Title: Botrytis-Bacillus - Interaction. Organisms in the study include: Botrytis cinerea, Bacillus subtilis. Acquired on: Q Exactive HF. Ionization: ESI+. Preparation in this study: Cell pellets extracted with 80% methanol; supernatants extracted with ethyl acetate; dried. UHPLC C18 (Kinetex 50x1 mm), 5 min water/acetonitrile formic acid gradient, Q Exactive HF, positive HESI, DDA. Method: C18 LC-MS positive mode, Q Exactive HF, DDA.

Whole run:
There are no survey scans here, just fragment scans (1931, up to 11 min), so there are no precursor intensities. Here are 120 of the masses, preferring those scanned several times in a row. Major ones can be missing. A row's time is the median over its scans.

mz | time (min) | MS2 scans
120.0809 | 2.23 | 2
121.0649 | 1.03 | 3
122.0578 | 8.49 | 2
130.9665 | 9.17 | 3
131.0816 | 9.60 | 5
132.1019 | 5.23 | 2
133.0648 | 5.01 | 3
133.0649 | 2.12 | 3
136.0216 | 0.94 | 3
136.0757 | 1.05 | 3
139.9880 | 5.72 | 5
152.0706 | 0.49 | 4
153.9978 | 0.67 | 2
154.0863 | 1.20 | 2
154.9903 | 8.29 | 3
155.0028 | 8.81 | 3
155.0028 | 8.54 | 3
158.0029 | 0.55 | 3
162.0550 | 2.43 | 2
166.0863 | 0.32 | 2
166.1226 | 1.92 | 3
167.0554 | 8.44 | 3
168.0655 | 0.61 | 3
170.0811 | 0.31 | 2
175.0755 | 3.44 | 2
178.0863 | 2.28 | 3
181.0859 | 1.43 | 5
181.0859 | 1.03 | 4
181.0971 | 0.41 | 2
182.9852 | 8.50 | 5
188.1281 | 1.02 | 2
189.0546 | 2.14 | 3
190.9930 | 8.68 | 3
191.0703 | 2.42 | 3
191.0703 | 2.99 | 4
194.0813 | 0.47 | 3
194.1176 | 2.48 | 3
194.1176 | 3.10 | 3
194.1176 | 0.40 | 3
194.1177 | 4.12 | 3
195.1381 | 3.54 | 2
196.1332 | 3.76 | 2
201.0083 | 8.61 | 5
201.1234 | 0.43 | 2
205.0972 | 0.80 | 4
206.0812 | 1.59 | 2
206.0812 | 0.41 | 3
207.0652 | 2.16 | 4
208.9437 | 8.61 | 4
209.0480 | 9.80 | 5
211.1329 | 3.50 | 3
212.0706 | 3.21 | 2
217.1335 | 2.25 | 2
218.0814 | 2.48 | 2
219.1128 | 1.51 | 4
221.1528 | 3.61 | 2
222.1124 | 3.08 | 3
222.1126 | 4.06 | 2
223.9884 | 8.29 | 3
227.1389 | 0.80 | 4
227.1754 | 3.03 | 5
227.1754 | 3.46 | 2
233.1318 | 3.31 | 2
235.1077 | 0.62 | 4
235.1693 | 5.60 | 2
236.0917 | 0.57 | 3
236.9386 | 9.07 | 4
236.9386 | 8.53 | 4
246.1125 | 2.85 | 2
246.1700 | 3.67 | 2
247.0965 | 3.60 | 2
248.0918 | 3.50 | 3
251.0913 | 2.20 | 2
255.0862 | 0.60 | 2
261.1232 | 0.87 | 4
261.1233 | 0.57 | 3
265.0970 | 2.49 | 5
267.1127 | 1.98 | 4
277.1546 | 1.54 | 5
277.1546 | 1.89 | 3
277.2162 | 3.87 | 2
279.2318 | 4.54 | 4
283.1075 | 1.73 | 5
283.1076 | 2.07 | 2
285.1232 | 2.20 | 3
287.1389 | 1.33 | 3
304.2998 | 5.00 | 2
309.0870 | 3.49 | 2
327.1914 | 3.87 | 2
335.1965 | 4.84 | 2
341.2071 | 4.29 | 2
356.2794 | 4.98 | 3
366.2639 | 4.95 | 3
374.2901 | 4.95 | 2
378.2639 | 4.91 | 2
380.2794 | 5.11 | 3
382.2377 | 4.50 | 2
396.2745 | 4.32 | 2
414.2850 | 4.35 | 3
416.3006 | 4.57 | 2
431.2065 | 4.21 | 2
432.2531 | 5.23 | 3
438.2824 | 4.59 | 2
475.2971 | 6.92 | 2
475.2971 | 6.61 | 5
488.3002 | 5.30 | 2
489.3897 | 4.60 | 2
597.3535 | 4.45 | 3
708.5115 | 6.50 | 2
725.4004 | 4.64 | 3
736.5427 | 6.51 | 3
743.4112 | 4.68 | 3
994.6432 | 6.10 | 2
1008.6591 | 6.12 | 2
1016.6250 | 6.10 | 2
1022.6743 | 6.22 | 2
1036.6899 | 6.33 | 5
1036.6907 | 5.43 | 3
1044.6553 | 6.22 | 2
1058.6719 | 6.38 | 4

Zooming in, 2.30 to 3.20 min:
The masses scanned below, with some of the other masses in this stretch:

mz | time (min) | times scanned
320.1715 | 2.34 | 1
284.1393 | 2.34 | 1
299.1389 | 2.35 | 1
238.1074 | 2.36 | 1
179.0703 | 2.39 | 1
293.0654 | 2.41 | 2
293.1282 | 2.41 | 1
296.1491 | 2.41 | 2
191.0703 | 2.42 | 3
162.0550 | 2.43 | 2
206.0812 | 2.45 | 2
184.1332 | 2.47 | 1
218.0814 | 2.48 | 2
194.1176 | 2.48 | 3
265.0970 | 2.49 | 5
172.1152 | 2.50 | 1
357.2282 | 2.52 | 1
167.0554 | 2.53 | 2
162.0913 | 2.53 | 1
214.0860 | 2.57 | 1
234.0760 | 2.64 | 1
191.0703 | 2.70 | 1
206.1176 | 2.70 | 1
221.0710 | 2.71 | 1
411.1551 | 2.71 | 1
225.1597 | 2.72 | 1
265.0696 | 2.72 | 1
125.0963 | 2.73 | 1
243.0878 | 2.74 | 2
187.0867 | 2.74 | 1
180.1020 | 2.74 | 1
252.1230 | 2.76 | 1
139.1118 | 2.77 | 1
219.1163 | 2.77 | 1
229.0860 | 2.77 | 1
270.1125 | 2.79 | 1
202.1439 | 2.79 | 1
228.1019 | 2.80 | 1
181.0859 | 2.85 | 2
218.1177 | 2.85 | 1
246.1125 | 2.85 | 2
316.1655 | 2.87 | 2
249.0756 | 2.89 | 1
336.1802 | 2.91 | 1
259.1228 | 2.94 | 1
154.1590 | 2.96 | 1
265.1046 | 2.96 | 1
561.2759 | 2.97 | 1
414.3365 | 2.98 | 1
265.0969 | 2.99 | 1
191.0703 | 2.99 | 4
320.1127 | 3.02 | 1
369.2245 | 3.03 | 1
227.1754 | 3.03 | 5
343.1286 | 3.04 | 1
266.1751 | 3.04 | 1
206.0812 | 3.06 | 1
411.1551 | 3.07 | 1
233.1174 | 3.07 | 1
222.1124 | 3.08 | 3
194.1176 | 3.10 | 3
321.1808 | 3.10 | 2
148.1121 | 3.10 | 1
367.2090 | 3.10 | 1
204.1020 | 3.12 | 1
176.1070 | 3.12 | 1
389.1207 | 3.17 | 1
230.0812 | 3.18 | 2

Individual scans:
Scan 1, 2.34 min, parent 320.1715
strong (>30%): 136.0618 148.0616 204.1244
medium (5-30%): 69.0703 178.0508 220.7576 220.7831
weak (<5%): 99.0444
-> Ion C15H22N5O3+, likely [M+H]+ of C15H21N5O3; structure open.
Peaks:
- 69.0703 C5H9+
- 99.0444 C5H7O2+
- 136.0618 C5H6N5+
- 148.0616 C6H6N5+
- 178.0508 C9H8NO3+
- 204.1244 C10H14N5+

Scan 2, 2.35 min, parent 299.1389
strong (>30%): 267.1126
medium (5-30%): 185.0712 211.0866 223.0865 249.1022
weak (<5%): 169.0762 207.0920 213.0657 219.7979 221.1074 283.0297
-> Ion C17H19N2O3+, likely [M+H]+ of C17H18N2O3; structure open. Class: Harmala alkaloids.
Peaks:
- 185.0712 C11H9N2O+
- 211.0866 C13H11N2O+ (C4H8O2 lost)
- 223.0865 C14H11N2O+ (C3H8O2 lost)
- 249.1022 C16H13N2O+
- 267.1126 C16H15N2O2+ (CH4O lost)

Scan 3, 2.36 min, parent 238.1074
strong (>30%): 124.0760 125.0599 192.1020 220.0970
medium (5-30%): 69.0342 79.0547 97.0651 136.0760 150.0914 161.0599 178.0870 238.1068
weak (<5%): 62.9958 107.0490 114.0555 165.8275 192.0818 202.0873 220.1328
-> Ion C12H16NO4+, likely [M+H]+ of C12H15NO4; structure open.
Peaks:
- 69.0342 C4H5O+
- 79.0547 C6H7+
- 97.0651 C6H9O+
- 107.0490 C7H7O+
- 114.0555 C5H8NO2+
- 124.0760 C7H10NO+
- 125.0599 C7H9O2+
- 136.0760 C8H10NO+
- 150.0914 C9H12NO+ (C3H4O3 lost)
- 161.0599 C10H9O2+ (C2H7NO2 lost)
- 178.0870 C10H12NO2+ (C2H4O2 lost)
- 192.1020 C11H14NO2+ (CH2O2 lost)
- 220.0970 C12H14NO3+ (H2O lost)
- 238.1068 C12H16NO4+ precursor

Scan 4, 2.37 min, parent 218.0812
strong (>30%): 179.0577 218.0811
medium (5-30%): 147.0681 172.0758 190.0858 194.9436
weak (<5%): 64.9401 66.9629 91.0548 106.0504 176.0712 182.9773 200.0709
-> Composition C12H12NO3+; not identified further.
Peaks:
- 91.0548 C7H7+
- 147.0681 C9H9NO+•
- 172.0758 C11H10NO+ (CH2O2 lost)
- 176.0712 C10H10NO2+ (C2H2O lost)
- 179.0577 C9H9NO3+•
- 190.0858 C11H12NO2+ (CO lost)
- 200.0709 C12H10NO2+ (H2O lost)
- 218.0811 C12H12NO3+ precursor
Chance of each structure for C12H11NO3 [M+H]+:
- 1-(2-oxo-3,4-dihydro-1H-quinolin-6-yl)propane-1,2-dione, CC(=O)C(=O)c1ccc2c(c1)CCC(=O)N2 (34%)
- 1-(1-methyl-2-oxo-3H-indol-5-yl)propane-1,2-dione, CC(=O)C(=O)c1ccc2c(c1)CC(=O)N2C (26%)
- not listed (40%)

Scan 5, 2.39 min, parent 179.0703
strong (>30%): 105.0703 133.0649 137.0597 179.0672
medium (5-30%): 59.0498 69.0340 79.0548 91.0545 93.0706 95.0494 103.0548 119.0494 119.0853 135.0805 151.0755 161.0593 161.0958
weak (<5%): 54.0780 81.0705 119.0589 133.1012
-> Ion C10H11O3+, likely [M+H]+ of C10H10O3; structure open.
Peaks:
- 59.0498 C3H7O+
- 69.0340 C4H5O+
- 79.0548 C6H7+
- 81.0705 C6H9+ (C4H2O3 lost)
- 91.0545 C7H7+ (C3H4O3 lost)
- 93.0706 C7H9+ (C3H2O3 lost)
- 95.0494 C6H7O+ (C4H4O2 lost)
- 103.0548 C8H7+ (C2H4O3 lost)
- 105.0703 C8H9+ (C2H2O3 lost)
- 119.0494 C8H7O+ (C2H4O2 lost)
- 133.0649 C9H9O+ (CH2O2 lost)
- 135.0805 C9H11O+ (CO2 lost)
- 137.0597 C8H9O2+ (C2H2O lost)
- 151.0755 C9H11O2+ (CO lost)
- 161.0593 C10H9O2+ (H2O lost)

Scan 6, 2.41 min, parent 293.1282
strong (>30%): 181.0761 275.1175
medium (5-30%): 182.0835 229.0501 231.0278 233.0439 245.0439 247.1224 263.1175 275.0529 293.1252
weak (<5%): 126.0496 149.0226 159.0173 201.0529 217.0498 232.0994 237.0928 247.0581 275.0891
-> Composition C18H17N2O2+; not identified further.

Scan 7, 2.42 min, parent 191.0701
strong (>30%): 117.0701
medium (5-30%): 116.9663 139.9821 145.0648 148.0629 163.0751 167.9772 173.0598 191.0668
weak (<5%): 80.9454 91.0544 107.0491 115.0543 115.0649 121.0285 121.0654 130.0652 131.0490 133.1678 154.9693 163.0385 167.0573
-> Composition C11H11O3+; not identified further.
Peaks:
- 115.0543 C9H7+ (C2H4O3 lost)
- 117.0701 C9H9+ (C2H2O3 lost)
- 131.0490 C9H7O+ (C2H4O2 lost)
- 145.0648 C10H9O+ (CH2O2 lost)
- 163.0751 C10H11O2+ (CO lost)
- 173.0598 C11H9O2+ (H2O lost)

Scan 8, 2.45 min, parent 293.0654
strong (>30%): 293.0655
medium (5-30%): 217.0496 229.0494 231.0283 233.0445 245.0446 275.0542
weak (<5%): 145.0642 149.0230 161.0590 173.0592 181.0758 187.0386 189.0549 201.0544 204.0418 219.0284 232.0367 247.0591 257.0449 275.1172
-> Ion C14H13O7+, likely [M+H]+ of C14H12O7; structure open.
Peaks:
- 145.0642 C10H9O+
- 149.0230 C8H5O3+
- 173.0592 C11H9O2+
- 187.0386 C11H7O3+
- 189.0549 C11H9O3+
- 201.0544 C12H9O3+ (C2H4O4 lost)
- 204.0418 C11H8O4+•
- 217.0496 C12H9O4+ (C2H4O3 lost)
- 219.0284 C11H7O5+ (C3H6O2 lost)
- 229.0494 C13H9O4+ (CH2O2 + H2O lost)
- 232.0367 C12H8O5+•
- 233.0445 C12H9O5+ (C2H4O2 lost)
- 245.0446 C13H9O5+ (CH4O2 lost)
- 257.0449 C14H9O5+ (2 H2O lost)
- 293.0655 C14H13O7+ precursor

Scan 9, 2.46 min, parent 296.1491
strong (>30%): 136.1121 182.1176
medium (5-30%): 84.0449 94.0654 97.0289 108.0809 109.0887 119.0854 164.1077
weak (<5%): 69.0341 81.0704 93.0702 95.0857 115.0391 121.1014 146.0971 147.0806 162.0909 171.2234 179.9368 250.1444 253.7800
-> Composition C15H22NO5+; not identified further.
Peaks:
- 84.0449 C4H6NO+
- 94.0654 C6H8N+
- 97.0289 C5H5O2+
- 108.0809 C7H10N+
- 115.0391 C5H7O3+
- 119.0854 C9H11+
- 121.1014 C9H13+
- 136.1121 C9H14N+
- 164.1077 C10H14NO+
- 182.1176 C10H16NO2+

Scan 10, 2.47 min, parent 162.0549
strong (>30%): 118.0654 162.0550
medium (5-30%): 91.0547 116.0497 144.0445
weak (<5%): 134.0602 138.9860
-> [M+H]+ of Indole-3-carboxylic acid (C9H7NO2); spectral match. O=C(O)c1c[nH]c2ccccc12. Belongs to Indoles and derivatives.
Peaks:
- 91.0547 C7H7+ (C2HNO2 lost)
- 116.0497 C8H6N+ (CH2O2 lost)
- 118.0654 C8H8N+ (CO2 lost)
- 134.0602 C8H8NO+ (CO lost)
- 144.0445 C9H6NO+ (H2O lost)
- 162.0550 C9H8NO2+ precursor

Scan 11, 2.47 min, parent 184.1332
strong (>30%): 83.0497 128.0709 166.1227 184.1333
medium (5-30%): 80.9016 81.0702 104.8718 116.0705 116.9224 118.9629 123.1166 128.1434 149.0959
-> Ion C10H18NO2+, likely [M+H]+ of C10H17NO2; structure open.
Peaks:
- 81.0702 C6H9+
- 83.0497 C5H7O+
- 116.0705 C5H10NO2+ (C5H8 lost)
- 123.1166 C9H15+ (CH3NO2 lost)
- 128.0709 C6H10NO2+ (C4H8 lost)
- 128.1434 C8H18N+ (C2O2 lost)
- 149.0959 C10H13O+ (H2O + NH3 lost)
- 166.1227 C10H16NO+ (H2O lost)
- 184.1333 C10H18NO2+ precursor

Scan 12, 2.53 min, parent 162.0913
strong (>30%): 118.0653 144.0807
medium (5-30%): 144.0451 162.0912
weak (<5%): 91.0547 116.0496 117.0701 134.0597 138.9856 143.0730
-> Ion C10H12NO+, likely [M+H]+ of C10H11NO; structure open. Class: Indoles and derivatives.
Peaks:
- 118.0653 C8H8N+ (C2H4O lost)
- 144.0807 C10H10N+ (H2O lost)
- 162.0912 C10H12NO+ precursor

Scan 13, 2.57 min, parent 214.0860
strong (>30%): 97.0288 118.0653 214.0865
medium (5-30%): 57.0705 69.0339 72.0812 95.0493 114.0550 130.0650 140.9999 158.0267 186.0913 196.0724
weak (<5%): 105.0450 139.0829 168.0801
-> Composition C13H12NO2+; not identified further.
Peaks:
- 69.0339 C4H5O+
- 95.0493 C6H7O+
- 97.0288 C5H5O2+
- 114.0550 C5H8NO2+
- 118.0653 C8H8N+ (C5H4O2 lost)
- 130.0650 C9H8N+ (C4H4O2 lost)
- 186.0913 C12H12NO+ (CO lost)
- 214.0865 C13H12NO2+ precursor

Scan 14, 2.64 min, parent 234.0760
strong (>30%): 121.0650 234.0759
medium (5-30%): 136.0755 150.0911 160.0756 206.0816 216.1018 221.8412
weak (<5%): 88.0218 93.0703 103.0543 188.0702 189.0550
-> Composition C12H12NO4+; not identified further.
Peaks:
- 93.0703 C7H9+
- 121.0650 C8H9O+
- 136.0755 C8H10NO+ (C4H2O3 lost)
- 150.0911 C9H12NO+ (C3O3 lost)
- 160.0756 C10H10NO+ (C2H2O3 lost)
- 206.0816 C11H12NO3+ (CO lost)
- 234.0759 C12H12NO4+ precursor

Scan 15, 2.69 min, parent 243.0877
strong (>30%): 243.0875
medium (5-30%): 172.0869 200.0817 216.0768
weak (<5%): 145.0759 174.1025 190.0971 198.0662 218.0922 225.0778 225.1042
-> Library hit: lumichrome; C12H10N4O2; [M+H]+; Cc1cc2nc3nc(O)nc(O)c3nc2cc1C. (Organoheterocyclic compounds / Pteridines and derivatives).
Peaks:
- 172.0869 C10H10N3+ (C2HNO2 lost)
- 198.0662 C11H8N3O+ (CH3NO lost)
- 200.0817 C11H10N3O+ (HNCO lost)
- 216.0768 C11H10N3O2+ (HCN lost)
- 243.0875 C12H11N4O2+ precursor

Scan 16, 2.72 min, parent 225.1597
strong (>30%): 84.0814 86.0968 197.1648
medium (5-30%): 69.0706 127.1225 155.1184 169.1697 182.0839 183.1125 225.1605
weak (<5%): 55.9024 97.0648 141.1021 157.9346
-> Composition C12H21N2O2+; not identified further.
Peaks:
- 69.0706 C5H9+
- 84.0814 C5H10N+
- 86.0968 C5H12N+
- 97.0648 C6H9O+
- 127.1225 C7H15N2+ (C5H6O2 lost)
- 141.1021 C7H13N2O+ (C5H8O lost)
- 155.1184 C8H15N2O+ (C4H6O lost)
- 169.1697 C10H21N2+ (C2O2 lost)
- 183.1125 C9H15N2O2+ (C3H6 lost)
- 197.1648 C11H21N2O+ (CO lost)
- 225.1605 C12H21N2O2+ precursor

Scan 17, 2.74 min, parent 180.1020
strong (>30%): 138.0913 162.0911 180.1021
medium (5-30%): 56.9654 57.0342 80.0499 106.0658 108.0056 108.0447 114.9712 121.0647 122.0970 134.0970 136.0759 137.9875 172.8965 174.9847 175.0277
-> Ion C10H14NO2+, likely [M+H]+ of C10H13NO2; structure open.
Peaks:
- 57.0342 C3H5O+
- 80.0499 C5H6N+
- 106.0658 C7H8N+ (C3H6O2 lost)
- 108.0447 C6H6NO+ (C4H8O lost)
- 121.0647 C8H9O+ (C2H5NO lost)
- 122.0970 C8H12N+ (C2H2O2 lost)
- 134.0970 C9H12N+ (CH2O2 lost)
- 136.0759 C8H10NO+ (C2H4O lost)
- 138.0913 C8H12NO+ (C2H2O lost)
- 162.0911 C10H12NO+ (H2O lost)
- 180.1021 C10H14NO2+ precursor

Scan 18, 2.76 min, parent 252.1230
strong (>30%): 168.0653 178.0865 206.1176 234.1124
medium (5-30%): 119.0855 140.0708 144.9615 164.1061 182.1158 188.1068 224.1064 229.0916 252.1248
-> Composition C13H18NO4+; not identified further.
Peaks:
- 119.0855 C9H11+
- 140.0708 C7H10NO2+
- 168.0653 C8H10NO3+ (C5H8O lost)
- 178.0865 C10H12NO2+ (C3H6O2 lost)
- 188.1068 C12H14NO+ (CH2O2 + H2O lost)
- 206.1176 C12H16NO2+ (CH2O2 lost)
- 234.1124 C13H16NO3+ (H2O lost)
- 252.1248 C13H18NO4+ precursor

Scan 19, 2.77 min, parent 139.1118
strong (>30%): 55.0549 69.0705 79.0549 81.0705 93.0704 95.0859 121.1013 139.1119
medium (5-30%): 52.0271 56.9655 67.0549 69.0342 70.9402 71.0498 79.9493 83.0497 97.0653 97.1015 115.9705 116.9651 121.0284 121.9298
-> Composition C9H15O+; not identified further.
Peaks:
- 55.0549 C4H7+ (C5H8O lost)
- 67.0549 C5H7+ (C4H8O lost)
- 69.0342 C4H5O+ (C5H10 lost)
- 69.0705 C5H9+ (C4H6O lost)
- 71.0498 C4H7O+ (C5H8 lost)
- 79.0549 C6H7+ (C3H8O lost)
- 81.0705 C6H9+ (C3H6O lost)
- 83.0497 C5H7O+ (C4H8 lost)
- 93.0704 C7H9+ (C2H6O lost)
- 95.0859 C7H11+ (C2H4O lost)
- 97.0653 C6H9O+ (C3H6 lost)
- 97.1015 C7H13+ (C2H2O lost)
- 121.1013 C9H13+ (H2O lost)
- 139.1119 C9H15O+ precursor

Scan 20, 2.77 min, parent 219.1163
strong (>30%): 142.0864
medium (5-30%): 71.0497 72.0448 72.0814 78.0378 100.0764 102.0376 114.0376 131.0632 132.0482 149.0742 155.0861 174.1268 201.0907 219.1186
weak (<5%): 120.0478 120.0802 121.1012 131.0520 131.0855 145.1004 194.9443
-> Ion C9H19N2O2S+, likely [M+H]+ of C9H18N2O2S; structure open. Class: Carboxylic acids and derivatives.
Peaks:
- 71.0497 C4H7O+
- 72.0448 C3H6NO+
- 72.0814 C4H10N+
- 78.0378 C2H8NS+
- 100.0764 C5H10NO+
- 102.0376 C4H8NS+
- 114.0376 C5H8NS+
- 120.0478 C4H10NOS+ (C5H9NO lost)
- 120.0802 C8H10N+
- 131.0632 C5H11N2S+ (C4H8O2 lost)
- 132.0482 C5H10NOS+ (C4H9NO lost)
- 142.0864 C7H12NO2+ (C2H7NS lost)
- 149.0742 C5H13N2OS+ (C4H6O lost)
- 219.1186 C9H19N2O2S+ precursor
Chance of each structure for C9H18N2O2S [M+H]+:
- CC(C)C(=O)NCCC(=O)NCCS (in silico) (16%)
- N-[3-oxo-3-(2-sulfanylethylamino)propyl]butanamide, CCCC(=O)NCCC(=O)NCCS (8%)
- not listed (76%)

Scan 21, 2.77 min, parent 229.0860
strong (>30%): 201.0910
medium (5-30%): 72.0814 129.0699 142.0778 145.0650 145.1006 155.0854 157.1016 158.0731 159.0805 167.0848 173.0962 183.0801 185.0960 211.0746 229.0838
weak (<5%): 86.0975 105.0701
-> Composition C14H13O3+; not identified further.
Peaks:
- 105.0701 C8H9+
- 129.0699 C10H9+
- 142.0778 C11H10+•
- 145.0650 C10H9O+ (C4H4O2 lost)
- 145.1006 C11H13+ (C3O3 lost)
- 155.0854 C12H11+ (C2H2O3 lost)
- 157.1016 C12H13+ (C2O3 lost)
- 159.0805 C11H11O+ (C3H2O2 lost)
- 173.0962 C12H13O+ (C2O2 lost)
- 183.0801 C13H11O+ (CH2O2 lost)
- 185.0960 C13H13O+ (CO2 lost)
- 201.0910 C13H13O2+ (CO lost)
- 229.0838 C14H13O3+ precursor
Chance of each structure:
- trioxsalen, Cc1cc2cc3c(C)cc(=O)oc3c(C)c2o1 as [M+H]+ (27%)
- CC12CCCC(C=O)=C1C(=O)OC2c1ccoc1 as [M+H-H2O]+ (8%)
- Cc1c2c(cc3c1C(=O)C(C)(O)C3)COC(=O)C2 as [M+H-H2O]+ (6%)
- Cc1c2c(cc3c1C(=O)C(C)(O)C3)C(=O)OCC2 as [M+H-H2O]+ (4%)
- not listed (55%)

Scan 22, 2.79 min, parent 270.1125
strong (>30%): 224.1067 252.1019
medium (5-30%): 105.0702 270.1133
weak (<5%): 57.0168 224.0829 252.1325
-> Ion C16H16NO3+, likely [M+H]+ of C16H15NO3; structure open.
Peaks:
- 105.0702 C8H9+
- 224.1067 C15H14NO+ (CH2O2 lost)
- 252.1019 C16H14NO2+ (H2O lost)
- 270.1133 C16H16NO3+ precursor

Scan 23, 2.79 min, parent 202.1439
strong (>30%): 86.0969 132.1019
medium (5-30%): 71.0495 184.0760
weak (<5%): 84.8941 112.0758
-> Ion C10H20NO3+, likely [M+H]+ of C10H19NO3; structure open. Class: Carboxylic acids and derivatives.
Peaks:
- 71.0495 C4H7O+
- 86.0969 C5H12N+
- 112.0758 C6H10NO+ (C4H10O2 lost)
- 132.1019 C6H14NO2+ (C4H6O lost)

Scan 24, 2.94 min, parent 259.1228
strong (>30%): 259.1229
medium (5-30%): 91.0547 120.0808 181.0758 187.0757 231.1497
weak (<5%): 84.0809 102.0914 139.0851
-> Best ion formula, uncertain: C18H15N2+.
Peaks:
- 91.0547 C7H7+
- 120.0808 C8H10N+
- 181.0758 C12H9N2+ (C6H6 lost)
- 259.1229 C18H15N2+ precursor

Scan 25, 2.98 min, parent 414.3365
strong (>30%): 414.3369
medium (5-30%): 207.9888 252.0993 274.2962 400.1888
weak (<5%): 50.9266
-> Best ion formula, uncertain: C27H44NO2+.

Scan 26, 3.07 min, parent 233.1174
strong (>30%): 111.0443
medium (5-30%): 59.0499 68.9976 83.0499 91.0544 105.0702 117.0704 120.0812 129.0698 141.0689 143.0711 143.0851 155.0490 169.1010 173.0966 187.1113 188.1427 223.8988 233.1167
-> Losses from the precursor: CH2O2 + H2O to 169.1010. Tentative formulas, best first: C14H17O3+ 0.91. Assuming C14H17O3+: assigned ions: 187.1113 C13H15O+, 173.0966 C12H13O+, 169.1010 C13H13+, 155.0490 C11H7O+, 143.0851 C11H11+, 143.0711 C7H11O3+, 129.0698 C10H9+, 117.0704 C9H9+, 111.0443 C6H7O2+, 105.0702 C8H9+, 91.0544 C7H7+, 83.0499 C5H7O+, 68.9976 C3HO2+, 59.0499 C3H7O+. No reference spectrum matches.

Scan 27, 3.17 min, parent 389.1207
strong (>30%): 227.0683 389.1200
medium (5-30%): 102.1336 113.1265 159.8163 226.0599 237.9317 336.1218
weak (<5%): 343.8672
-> Best ion formula, uncertain: C18H22NaO8+.
Peaks:
- 226.0599 C12H11NaO3+•
- 227.0683 C12H12NaO3+
- 336.1218 C17H20O7+•
- 389.1200 C18H22NaO8+ precursor
Chance of each structure for C18H22O8 [M+Na]+:
- Cc1c(C)c2ccc(OC3OC(CO)C(O)C(O)C3O)c(C)c2oc1=O (11%)
- CCc1cc(=O)oc2c(C)c(OC3OC(CO)C(O)C(O)C3O)ccc12 (4%)
- EiM07-15922, Cc1cc(OC2OC(CO)C(O)C(O)C2O)c2c(C)c(C)c(=O)oc2c1 (3%)
- not listed (82%)

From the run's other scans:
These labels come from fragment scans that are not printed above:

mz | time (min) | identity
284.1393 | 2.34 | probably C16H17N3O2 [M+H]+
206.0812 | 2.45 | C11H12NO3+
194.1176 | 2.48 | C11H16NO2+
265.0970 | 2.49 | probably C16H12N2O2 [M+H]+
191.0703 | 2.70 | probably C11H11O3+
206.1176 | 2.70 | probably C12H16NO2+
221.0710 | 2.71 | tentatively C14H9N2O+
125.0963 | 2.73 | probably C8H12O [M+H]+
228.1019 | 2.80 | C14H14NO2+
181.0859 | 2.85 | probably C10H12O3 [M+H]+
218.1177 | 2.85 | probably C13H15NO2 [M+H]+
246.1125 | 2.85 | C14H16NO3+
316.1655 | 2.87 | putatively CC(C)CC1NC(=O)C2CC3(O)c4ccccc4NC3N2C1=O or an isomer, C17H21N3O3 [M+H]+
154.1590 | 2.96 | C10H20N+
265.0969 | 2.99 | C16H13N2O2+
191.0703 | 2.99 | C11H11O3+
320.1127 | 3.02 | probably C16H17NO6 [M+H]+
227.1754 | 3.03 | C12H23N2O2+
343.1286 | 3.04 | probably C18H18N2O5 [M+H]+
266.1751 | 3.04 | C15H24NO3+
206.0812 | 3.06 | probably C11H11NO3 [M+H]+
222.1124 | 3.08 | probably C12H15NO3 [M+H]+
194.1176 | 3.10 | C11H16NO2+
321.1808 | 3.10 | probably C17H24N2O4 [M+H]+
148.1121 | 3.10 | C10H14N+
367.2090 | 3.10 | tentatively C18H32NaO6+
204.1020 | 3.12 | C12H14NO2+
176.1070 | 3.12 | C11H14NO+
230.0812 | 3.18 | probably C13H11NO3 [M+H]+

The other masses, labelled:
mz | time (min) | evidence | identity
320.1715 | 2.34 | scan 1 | probably C15H21N5O3 [M+H]+
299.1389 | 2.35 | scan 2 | probably C17H18N2O3 [M+H]+
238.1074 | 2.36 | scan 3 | probably C12H15NO4 [M+H]+
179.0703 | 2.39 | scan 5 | probably C10H10O3 [M+H]+
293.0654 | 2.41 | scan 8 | probably C14H12O7 [M+H]+
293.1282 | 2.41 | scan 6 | probably C18H17N2O2+
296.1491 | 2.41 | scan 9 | C15H22NO5+
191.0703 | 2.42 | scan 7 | C11H11O3+
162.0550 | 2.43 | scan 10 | putatively Indole-3-carboxylic acid, C9H7NO2 [M+H]+
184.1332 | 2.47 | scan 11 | probably C10H17NO2 [M+H]+
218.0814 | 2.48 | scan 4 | C12H12NO3+
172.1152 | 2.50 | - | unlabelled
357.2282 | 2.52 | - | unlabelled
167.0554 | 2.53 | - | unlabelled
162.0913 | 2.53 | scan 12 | probably C10H11NO [M+H]+
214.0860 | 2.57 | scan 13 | C13H12NO2+
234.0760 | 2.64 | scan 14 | C12H12NO4+
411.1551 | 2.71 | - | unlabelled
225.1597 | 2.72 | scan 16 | C12H21N2O2+
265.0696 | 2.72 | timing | probably [M+Na]+ of the molecule that gives 243.0878 (putatively lumichrome)
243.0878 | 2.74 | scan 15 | putatively lumichrome, C12H10N4O2 [M+H]+
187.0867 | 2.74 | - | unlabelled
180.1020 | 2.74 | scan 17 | probably C10H13NO2 [M+H]+
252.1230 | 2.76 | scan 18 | C13H18NO4+
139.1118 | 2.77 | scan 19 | C9H15O+
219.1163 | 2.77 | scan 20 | probably C9H18N2O2S [M+H]+
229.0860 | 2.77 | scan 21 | C14H13O3+
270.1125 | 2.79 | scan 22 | probably C16H15NO3 [M+H]+
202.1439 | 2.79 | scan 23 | probably C10H19NO3 [M+H]+
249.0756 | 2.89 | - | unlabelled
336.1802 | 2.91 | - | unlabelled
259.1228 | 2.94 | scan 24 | tentatively C18H15N2+
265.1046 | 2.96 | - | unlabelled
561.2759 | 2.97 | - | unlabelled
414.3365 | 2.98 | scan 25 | tentatively C27H44NO2+
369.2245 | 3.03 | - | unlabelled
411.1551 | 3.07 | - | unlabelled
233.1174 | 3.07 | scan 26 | unlabelled
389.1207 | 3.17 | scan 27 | tentatively C18H22NaO8+

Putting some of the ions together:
- At 2.74 min, 2 masses probably come from one molecule, putatively lumichrome (C12H10N4O2): 243.0878 [M+H]+ and 265.0696 [M+Na]+.